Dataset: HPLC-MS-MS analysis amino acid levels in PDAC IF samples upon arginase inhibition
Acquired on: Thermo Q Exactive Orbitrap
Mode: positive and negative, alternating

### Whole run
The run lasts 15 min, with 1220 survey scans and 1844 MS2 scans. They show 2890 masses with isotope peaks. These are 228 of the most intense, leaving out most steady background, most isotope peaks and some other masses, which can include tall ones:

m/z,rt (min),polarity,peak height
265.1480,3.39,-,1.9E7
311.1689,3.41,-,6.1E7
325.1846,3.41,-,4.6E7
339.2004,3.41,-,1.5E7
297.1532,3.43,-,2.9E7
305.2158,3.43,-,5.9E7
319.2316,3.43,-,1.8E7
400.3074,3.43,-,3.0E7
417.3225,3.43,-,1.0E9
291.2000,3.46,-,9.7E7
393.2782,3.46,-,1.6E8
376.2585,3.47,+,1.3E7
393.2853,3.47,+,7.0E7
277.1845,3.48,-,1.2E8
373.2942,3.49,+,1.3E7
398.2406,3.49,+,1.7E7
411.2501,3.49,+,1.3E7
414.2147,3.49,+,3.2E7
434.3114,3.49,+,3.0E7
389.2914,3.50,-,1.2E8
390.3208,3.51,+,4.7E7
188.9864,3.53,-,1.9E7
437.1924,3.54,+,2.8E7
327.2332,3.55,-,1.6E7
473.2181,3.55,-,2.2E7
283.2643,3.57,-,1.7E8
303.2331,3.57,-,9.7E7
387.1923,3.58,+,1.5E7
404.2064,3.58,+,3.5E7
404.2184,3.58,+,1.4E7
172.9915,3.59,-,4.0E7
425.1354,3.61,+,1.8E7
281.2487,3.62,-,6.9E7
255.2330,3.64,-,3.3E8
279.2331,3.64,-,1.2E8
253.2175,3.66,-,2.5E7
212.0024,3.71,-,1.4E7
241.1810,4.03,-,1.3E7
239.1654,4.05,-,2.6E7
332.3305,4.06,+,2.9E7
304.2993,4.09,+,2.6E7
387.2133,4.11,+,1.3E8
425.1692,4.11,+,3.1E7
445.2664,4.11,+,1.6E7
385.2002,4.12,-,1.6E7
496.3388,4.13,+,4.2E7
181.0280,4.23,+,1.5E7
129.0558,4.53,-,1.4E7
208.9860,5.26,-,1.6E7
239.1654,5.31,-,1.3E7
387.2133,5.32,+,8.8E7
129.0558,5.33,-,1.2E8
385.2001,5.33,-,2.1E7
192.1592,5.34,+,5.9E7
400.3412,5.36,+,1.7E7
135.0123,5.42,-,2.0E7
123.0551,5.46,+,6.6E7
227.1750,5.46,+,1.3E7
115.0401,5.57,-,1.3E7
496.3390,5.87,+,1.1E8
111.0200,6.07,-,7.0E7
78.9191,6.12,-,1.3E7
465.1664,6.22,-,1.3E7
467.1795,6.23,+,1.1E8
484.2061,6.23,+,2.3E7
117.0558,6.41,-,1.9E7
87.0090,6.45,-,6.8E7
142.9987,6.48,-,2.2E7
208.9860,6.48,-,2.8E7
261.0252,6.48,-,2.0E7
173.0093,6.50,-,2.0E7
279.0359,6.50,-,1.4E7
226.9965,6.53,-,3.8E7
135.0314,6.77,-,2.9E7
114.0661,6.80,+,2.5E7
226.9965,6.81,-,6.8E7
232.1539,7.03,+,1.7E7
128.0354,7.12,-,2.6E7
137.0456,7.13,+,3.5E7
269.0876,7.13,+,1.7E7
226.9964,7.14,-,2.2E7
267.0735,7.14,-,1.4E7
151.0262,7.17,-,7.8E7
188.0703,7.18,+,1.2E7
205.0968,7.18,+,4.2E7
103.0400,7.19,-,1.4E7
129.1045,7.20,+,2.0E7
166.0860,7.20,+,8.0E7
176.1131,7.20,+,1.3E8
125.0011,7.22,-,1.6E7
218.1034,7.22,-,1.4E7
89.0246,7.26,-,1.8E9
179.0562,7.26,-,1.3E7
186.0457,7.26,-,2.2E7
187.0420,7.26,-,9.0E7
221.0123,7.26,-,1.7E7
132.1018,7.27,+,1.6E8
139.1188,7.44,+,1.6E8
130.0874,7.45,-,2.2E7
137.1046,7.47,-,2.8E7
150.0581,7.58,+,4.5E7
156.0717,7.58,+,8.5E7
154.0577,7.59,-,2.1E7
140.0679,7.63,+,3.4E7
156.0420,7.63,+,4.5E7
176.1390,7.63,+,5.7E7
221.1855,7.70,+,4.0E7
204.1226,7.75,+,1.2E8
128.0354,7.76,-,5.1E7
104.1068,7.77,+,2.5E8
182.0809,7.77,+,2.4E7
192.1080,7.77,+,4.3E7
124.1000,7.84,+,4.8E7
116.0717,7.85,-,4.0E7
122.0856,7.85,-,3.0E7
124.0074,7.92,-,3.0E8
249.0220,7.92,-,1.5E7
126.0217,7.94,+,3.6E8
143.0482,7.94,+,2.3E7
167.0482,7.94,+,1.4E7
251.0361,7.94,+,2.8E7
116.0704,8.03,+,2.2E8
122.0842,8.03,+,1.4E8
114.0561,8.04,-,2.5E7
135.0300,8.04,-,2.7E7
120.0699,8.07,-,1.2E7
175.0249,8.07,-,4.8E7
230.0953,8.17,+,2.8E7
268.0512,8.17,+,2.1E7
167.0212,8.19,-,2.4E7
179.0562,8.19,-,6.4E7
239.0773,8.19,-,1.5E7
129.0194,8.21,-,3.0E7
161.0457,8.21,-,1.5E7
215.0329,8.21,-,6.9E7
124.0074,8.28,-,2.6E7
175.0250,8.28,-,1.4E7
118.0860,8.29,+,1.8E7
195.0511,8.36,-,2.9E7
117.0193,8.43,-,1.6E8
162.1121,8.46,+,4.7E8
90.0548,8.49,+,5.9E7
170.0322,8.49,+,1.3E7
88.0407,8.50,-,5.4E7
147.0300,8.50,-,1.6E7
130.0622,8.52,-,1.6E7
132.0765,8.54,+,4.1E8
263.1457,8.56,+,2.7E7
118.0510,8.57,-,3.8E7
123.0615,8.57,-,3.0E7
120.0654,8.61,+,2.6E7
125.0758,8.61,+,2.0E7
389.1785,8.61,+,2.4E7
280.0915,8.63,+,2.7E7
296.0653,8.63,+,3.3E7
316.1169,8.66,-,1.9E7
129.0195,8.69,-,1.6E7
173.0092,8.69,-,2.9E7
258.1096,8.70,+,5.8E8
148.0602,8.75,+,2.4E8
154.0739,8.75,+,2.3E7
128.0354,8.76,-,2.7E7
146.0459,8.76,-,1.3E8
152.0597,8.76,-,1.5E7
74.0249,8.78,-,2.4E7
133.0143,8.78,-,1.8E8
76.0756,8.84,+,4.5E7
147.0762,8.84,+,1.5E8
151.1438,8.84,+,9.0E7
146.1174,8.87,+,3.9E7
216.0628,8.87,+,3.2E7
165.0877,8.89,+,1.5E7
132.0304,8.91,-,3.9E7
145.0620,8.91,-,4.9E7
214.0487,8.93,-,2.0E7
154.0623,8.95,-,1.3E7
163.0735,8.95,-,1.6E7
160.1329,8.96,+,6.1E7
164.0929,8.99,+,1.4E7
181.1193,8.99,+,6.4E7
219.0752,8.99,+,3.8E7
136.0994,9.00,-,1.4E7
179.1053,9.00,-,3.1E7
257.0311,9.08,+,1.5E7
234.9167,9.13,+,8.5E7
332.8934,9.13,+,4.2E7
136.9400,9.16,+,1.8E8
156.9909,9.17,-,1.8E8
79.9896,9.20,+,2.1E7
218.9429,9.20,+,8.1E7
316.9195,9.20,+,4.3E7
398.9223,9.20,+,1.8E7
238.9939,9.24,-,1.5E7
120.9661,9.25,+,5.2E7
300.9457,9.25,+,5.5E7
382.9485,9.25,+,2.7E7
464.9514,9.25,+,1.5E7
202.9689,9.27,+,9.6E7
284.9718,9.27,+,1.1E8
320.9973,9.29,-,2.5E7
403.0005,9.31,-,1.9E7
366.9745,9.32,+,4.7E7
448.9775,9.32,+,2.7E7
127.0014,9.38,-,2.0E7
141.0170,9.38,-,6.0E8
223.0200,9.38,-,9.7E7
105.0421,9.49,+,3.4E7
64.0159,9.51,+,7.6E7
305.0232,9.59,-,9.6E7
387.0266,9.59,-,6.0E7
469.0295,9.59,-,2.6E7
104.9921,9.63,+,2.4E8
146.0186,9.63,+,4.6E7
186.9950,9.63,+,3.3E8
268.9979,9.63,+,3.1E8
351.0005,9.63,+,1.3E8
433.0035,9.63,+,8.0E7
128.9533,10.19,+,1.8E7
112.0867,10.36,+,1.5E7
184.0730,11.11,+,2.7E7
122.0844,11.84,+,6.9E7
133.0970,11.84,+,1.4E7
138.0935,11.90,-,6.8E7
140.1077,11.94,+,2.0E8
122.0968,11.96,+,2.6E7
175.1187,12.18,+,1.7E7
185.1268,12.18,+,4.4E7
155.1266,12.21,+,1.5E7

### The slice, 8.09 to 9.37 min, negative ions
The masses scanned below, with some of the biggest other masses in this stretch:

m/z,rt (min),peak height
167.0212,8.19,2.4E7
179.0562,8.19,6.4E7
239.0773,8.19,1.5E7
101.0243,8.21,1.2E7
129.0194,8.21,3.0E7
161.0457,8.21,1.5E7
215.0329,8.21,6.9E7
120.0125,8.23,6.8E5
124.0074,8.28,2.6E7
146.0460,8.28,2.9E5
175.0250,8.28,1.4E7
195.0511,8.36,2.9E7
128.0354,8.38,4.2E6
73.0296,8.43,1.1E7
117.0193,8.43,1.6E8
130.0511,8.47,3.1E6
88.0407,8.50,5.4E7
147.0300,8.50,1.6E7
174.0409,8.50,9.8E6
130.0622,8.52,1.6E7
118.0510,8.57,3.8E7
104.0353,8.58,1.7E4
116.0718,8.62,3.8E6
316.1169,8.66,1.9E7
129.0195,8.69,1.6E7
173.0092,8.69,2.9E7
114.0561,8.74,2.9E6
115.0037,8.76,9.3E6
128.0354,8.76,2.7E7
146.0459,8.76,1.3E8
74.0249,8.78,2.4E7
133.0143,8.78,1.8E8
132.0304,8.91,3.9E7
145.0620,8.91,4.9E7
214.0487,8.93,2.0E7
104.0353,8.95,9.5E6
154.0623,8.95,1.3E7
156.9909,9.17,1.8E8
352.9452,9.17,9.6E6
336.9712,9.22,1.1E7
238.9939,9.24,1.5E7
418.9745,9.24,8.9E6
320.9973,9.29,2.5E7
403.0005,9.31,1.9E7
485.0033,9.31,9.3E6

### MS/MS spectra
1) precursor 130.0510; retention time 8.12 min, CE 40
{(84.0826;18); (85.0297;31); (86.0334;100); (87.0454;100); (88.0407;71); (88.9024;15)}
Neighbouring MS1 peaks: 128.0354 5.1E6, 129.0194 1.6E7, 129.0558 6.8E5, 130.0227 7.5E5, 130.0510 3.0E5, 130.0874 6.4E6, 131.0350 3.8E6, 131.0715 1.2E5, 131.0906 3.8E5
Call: Fragments: 88.0407 C3H6NO2-, 87.0454 C4H7O2-, 85.0297 C4H5O2-. Ion formula C5H8NO3-; adduct and structure open. (p = 0.97)

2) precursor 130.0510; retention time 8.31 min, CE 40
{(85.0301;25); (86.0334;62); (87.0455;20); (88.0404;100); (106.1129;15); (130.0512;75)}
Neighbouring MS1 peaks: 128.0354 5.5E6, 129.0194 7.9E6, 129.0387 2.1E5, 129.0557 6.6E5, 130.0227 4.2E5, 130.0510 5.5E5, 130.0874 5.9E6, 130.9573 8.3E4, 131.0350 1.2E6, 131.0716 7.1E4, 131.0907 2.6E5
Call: Assigned product ions: 88.0404 C3H6NO2-, 87.0455 C4H7O2-, 85.0301 C4H5O2-. Ion formula C5H8NO3-; adduct and structure open. (p = 0.97)

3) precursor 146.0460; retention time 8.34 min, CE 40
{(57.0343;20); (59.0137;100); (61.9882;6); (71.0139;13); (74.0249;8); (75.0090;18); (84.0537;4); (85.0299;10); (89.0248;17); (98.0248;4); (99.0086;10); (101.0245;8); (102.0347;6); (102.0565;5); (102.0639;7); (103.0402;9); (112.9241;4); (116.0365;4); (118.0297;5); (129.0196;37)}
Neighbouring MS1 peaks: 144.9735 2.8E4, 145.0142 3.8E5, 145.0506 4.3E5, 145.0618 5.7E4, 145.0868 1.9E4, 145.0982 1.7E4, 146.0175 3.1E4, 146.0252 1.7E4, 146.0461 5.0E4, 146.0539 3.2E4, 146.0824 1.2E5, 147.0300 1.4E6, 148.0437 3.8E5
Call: Assigned ions: 129.0196 C5H5O4-, 59.0137 C2H3O2-, 57.0343 C3H5O-. Ion formula C5H8NO4-; adduct and structure open. (p = 0.97)

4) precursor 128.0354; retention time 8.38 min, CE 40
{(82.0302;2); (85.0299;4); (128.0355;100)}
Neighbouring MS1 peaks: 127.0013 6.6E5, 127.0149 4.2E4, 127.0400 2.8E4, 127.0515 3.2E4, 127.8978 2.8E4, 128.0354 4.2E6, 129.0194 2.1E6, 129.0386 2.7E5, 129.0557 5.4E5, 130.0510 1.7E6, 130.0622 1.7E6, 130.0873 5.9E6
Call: Assigned product ions: 85.0299 C4H5O2-, 82.0302 C4H4NO-. Ion formula C5H6NO3-; adduct and structure open. (p = 1.00)

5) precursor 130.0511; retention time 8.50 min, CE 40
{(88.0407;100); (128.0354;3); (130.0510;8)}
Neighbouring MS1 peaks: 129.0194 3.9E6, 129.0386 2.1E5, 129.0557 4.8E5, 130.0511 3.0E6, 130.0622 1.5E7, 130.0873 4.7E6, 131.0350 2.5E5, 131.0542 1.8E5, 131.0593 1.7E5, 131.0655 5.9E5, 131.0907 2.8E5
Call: Ion formula C5H8NO3-; adduct and structure open. (p = 1.00) Class: Carboxylic acids and derivatives.

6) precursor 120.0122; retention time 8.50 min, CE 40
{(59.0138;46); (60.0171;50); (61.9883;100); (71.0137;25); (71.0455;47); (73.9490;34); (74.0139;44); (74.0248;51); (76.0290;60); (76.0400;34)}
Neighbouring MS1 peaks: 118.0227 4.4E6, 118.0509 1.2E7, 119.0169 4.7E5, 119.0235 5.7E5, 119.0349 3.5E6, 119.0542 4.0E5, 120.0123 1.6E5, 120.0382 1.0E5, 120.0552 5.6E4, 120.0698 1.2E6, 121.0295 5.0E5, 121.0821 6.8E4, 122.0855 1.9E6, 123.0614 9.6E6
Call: Assigned product ions: 76.0400 C2H6NO2-, 74.0248 C2H4NO2-, 59.0138 C2H3O2-. Ion formula C3H6NO2S-; adduct and structure open. The spectrum may be mixed.

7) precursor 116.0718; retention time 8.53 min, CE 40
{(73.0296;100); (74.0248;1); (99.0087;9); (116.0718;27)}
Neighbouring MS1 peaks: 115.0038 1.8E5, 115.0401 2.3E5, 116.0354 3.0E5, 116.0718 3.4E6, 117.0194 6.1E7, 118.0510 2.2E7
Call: Ion formula C5H10NO2-; adduct and structure open. (p = 1.00) Class: Carboxylic acids and derivatives.

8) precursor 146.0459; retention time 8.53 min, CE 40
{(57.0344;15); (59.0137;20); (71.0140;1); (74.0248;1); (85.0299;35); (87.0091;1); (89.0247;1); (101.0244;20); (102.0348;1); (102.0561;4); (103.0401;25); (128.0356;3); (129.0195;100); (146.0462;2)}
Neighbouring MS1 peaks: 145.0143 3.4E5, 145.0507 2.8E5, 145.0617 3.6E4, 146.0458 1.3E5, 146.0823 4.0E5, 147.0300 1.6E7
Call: Neutral losses: NH3 to 129.0195. Low-mass fragments fit 129.0195 C5H5O4-, 103.0401 C4H7O3-, 101.0244 C4H5O3-, 85.0299 C4H5O2-, 59.0137 C2H3O2-. The spectrum may be mixed.

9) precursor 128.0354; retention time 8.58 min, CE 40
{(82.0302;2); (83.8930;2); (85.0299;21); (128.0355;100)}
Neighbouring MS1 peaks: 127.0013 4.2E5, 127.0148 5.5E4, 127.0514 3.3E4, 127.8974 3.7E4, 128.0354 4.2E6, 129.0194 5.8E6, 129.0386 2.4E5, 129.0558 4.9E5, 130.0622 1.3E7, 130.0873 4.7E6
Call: Peaks explained: 85.0299 C4H5O2-, 82.0302 C4H4NO-. Ion formula C5H6NO3-; adduct and structure open. (p = 1.00)

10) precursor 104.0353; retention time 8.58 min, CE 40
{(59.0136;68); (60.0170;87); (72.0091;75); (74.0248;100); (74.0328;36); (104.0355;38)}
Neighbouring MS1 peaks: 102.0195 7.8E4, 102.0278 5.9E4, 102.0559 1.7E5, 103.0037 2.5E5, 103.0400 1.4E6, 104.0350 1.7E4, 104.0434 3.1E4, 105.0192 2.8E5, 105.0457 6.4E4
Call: Fragment formulas: 74.0248 C2H4NO2-, 72.0091 C2H2NO2-. [M-H]- of C3H7NO3; best candidate, uncertain: SERINE, NC(CO)C(=O)O. (p = 0.56) The spectrum may be mixed.
Possible structures for C3H7NO3 [M-H]- (probability): SERINE, NC(CO)C(=O)O (0.56) | not listed (0.44)

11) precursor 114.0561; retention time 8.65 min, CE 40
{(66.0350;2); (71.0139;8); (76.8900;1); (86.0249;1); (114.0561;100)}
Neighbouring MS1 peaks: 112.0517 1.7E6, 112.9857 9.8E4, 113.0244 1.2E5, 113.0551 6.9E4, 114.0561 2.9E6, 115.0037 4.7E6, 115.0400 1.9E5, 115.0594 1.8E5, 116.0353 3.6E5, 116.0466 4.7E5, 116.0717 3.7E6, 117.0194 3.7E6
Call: Assigned ions: 86.0249 C3H4NO2-, 71.0139 C3H3O2-, 66.0350 C4H4N-. Ion C5H8NO2-, likely [M-H]- of C5H9NO2; structure open. (p = 0.97).
Possible structures for C5H9NO2 [M-H]- (probability): 3-aminocyclobutane-1-carboxylic acid, NC1CC(C(=O)O)C1 (0.10) | 4-methylazetidine-2-carboxylic acid, CC1CC(C(=O)O)N1 (0.05) | 1-methylazetidine-2-carboxylic acid, CN1CCC1C(=O)O (0.04) | 2-aminocyclobutane-1-carboxylic acid, NC1CCC1C(=O)O (0.04) | not listed (0.77)

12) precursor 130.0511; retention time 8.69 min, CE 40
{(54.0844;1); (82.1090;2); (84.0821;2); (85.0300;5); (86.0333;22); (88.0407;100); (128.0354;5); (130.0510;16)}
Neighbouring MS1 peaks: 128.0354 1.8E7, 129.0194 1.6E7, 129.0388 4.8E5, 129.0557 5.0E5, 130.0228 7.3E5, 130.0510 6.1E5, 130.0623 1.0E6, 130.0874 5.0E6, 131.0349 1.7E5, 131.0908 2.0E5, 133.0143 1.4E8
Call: Fragments: 88.0407 C3H6NO2-, 85.0300 C4H5O2-. Ion formula C5H8NO3-; adduct and structure open. (p = 1.00) Class: Carboxylic acids and derivatives.

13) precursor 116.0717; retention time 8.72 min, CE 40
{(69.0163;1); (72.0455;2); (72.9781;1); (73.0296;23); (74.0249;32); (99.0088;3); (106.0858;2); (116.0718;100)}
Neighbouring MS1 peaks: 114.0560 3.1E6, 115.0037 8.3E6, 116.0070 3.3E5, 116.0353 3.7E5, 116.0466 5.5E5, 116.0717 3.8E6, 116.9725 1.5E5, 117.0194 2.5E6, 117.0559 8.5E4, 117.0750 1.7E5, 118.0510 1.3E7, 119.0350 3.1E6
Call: Assigned product ions: 74.0249 C2H4NO2-, 73.0296 C3H5O2-, 72.0455 C3H6NO-. Ion formula C5H10NO2-; adduct and structure open. (p = 1.00) Class: Carboxylic acids and derivatives.

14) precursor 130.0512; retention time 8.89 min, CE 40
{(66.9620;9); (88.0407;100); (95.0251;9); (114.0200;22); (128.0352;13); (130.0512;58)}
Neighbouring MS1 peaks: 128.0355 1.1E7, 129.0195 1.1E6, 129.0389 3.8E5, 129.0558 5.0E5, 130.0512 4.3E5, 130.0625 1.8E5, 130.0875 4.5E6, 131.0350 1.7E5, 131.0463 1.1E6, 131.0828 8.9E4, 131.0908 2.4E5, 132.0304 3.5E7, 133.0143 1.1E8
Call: Assigned product ions: 114.0200 C4H4NO3-, 88.0407 C3H6NO2-. Tentative composition C5H8NO3-. (p = 0.56) The spectrum may be mixed.

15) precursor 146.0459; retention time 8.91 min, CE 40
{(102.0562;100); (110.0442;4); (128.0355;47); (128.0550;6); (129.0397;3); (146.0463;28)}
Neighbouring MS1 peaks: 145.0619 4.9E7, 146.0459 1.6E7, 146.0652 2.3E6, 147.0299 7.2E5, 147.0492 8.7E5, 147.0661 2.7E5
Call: Likely glutamic acid, NC(CCC(=O)O)C(=O)O (C5H9NO4, [M-H]-). This scan alone may not settle the call. (p = 0.79).
Possible structures for C5H9NO4 [M-H]- (probability): glutamic acid, NC(CCC(=O)O)C(=O)O (0.79) | not listed (0.21)

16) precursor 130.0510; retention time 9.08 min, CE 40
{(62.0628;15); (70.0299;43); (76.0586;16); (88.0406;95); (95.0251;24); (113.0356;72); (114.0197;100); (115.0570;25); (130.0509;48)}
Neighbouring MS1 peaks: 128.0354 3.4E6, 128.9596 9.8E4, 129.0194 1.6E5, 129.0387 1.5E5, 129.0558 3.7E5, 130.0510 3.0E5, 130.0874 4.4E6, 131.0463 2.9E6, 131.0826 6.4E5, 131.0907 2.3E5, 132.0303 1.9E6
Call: Fragments: 114.0197 C4H4NO3-, 88.0406 C3H6NO2-, 70.0299 C3H4NO-. Ion formula C5H8NO3-; adduct and structure open. (p = 0.99) Class: Carboxylic acids and derivatives.

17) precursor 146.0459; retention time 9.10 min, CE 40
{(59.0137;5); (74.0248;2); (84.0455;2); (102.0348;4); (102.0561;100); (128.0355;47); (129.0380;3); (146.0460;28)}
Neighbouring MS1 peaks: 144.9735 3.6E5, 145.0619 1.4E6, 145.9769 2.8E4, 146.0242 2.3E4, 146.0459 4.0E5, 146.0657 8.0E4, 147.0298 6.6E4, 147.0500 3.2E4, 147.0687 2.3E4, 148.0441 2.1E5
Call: Assigned product ions: 128.0355 C5H6NO3-, 102.0561 C4H8NO2-, 59.0137 C2H3O2-. glutamic acid, NC(CCC(=O)O)C(=O)O; C5H9NO4, [M-H]-. No standard was run. (p = 0.95).
Possible structures for C5H9NO4 [M-H]- (probability): glutamic acid, NC(CCC(=O)O)C(=O)O (0.95) | not listed (0.05)

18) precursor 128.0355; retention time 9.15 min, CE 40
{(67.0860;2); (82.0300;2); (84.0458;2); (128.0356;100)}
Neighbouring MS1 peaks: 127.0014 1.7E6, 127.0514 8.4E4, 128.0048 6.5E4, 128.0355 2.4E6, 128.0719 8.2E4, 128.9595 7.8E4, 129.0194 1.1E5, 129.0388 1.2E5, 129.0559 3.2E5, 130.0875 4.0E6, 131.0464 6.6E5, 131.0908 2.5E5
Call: This mass peaks at the same time as that of scan 15, which has this ion among its fragments, so it may be a piece formed before the scan. Going by this scan only: Fragment formulas: 84.0458 C4H6NO-, 82.0300 C4H4NO-. Ion formula C5H6NO3-; adduct and structure open. (p = 1.00)

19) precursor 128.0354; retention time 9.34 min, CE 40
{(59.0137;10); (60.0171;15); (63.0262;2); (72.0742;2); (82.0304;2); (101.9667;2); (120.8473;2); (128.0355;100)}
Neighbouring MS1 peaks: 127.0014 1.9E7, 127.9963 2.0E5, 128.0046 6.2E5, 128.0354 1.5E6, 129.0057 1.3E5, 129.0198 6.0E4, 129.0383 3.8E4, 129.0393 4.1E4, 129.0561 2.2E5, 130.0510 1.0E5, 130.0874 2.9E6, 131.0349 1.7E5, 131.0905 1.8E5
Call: This mass peaks at the same time as that of scan 15, whose fragments include this mass, so it may be a piece broken off in the ion source. Without that clue: Fragment formulas: 82.0304 C4H4NO-, 59.0137 C2H3O2-. Tentative composition C5H6NO3-.

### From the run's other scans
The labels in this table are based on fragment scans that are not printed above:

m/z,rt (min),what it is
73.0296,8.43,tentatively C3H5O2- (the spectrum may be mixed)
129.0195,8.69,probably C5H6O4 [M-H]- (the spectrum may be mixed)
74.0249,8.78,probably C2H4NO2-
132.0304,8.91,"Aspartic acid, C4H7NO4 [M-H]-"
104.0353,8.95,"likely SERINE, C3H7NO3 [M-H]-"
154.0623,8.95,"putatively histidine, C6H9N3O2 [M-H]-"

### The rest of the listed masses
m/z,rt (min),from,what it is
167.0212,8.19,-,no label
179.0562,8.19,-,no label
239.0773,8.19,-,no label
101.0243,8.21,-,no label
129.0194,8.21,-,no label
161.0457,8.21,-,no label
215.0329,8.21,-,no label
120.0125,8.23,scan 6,probably C3H6NO2S- (the spectrum may be mixed)
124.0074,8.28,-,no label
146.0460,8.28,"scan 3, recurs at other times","C5H8NO4- (perhaps background, or a peak's tail)"
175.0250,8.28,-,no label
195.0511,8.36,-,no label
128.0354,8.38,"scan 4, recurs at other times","C5H6NO3- (perhaps background, or a peak's tail)"
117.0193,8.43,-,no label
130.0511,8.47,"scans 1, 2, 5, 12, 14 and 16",C5H8NO3-
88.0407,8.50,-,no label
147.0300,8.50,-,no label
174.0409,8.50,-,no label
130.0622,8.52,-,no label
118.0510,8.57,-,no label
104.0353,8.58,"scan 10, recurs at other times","tentatively SERINE, C3H7NO3 [M-H]- (the spectrum may be mixed) (perhaps background, or a peak's tail)"
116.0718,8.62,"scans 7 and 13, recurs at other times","C5H10NO2- (perhaps background, or a peak's tail)"
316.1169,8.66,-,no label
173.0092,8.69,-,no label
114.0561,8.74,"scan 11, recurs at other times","probably C5H9NO2 [M-H]- (perhaps background, or a peak's tail)"
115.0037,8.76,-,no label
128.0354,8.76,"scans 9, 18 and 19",C5H6NO3-
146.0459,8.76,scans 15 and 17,"likely glutamic acid, C5H9NO4 [M-H]-"
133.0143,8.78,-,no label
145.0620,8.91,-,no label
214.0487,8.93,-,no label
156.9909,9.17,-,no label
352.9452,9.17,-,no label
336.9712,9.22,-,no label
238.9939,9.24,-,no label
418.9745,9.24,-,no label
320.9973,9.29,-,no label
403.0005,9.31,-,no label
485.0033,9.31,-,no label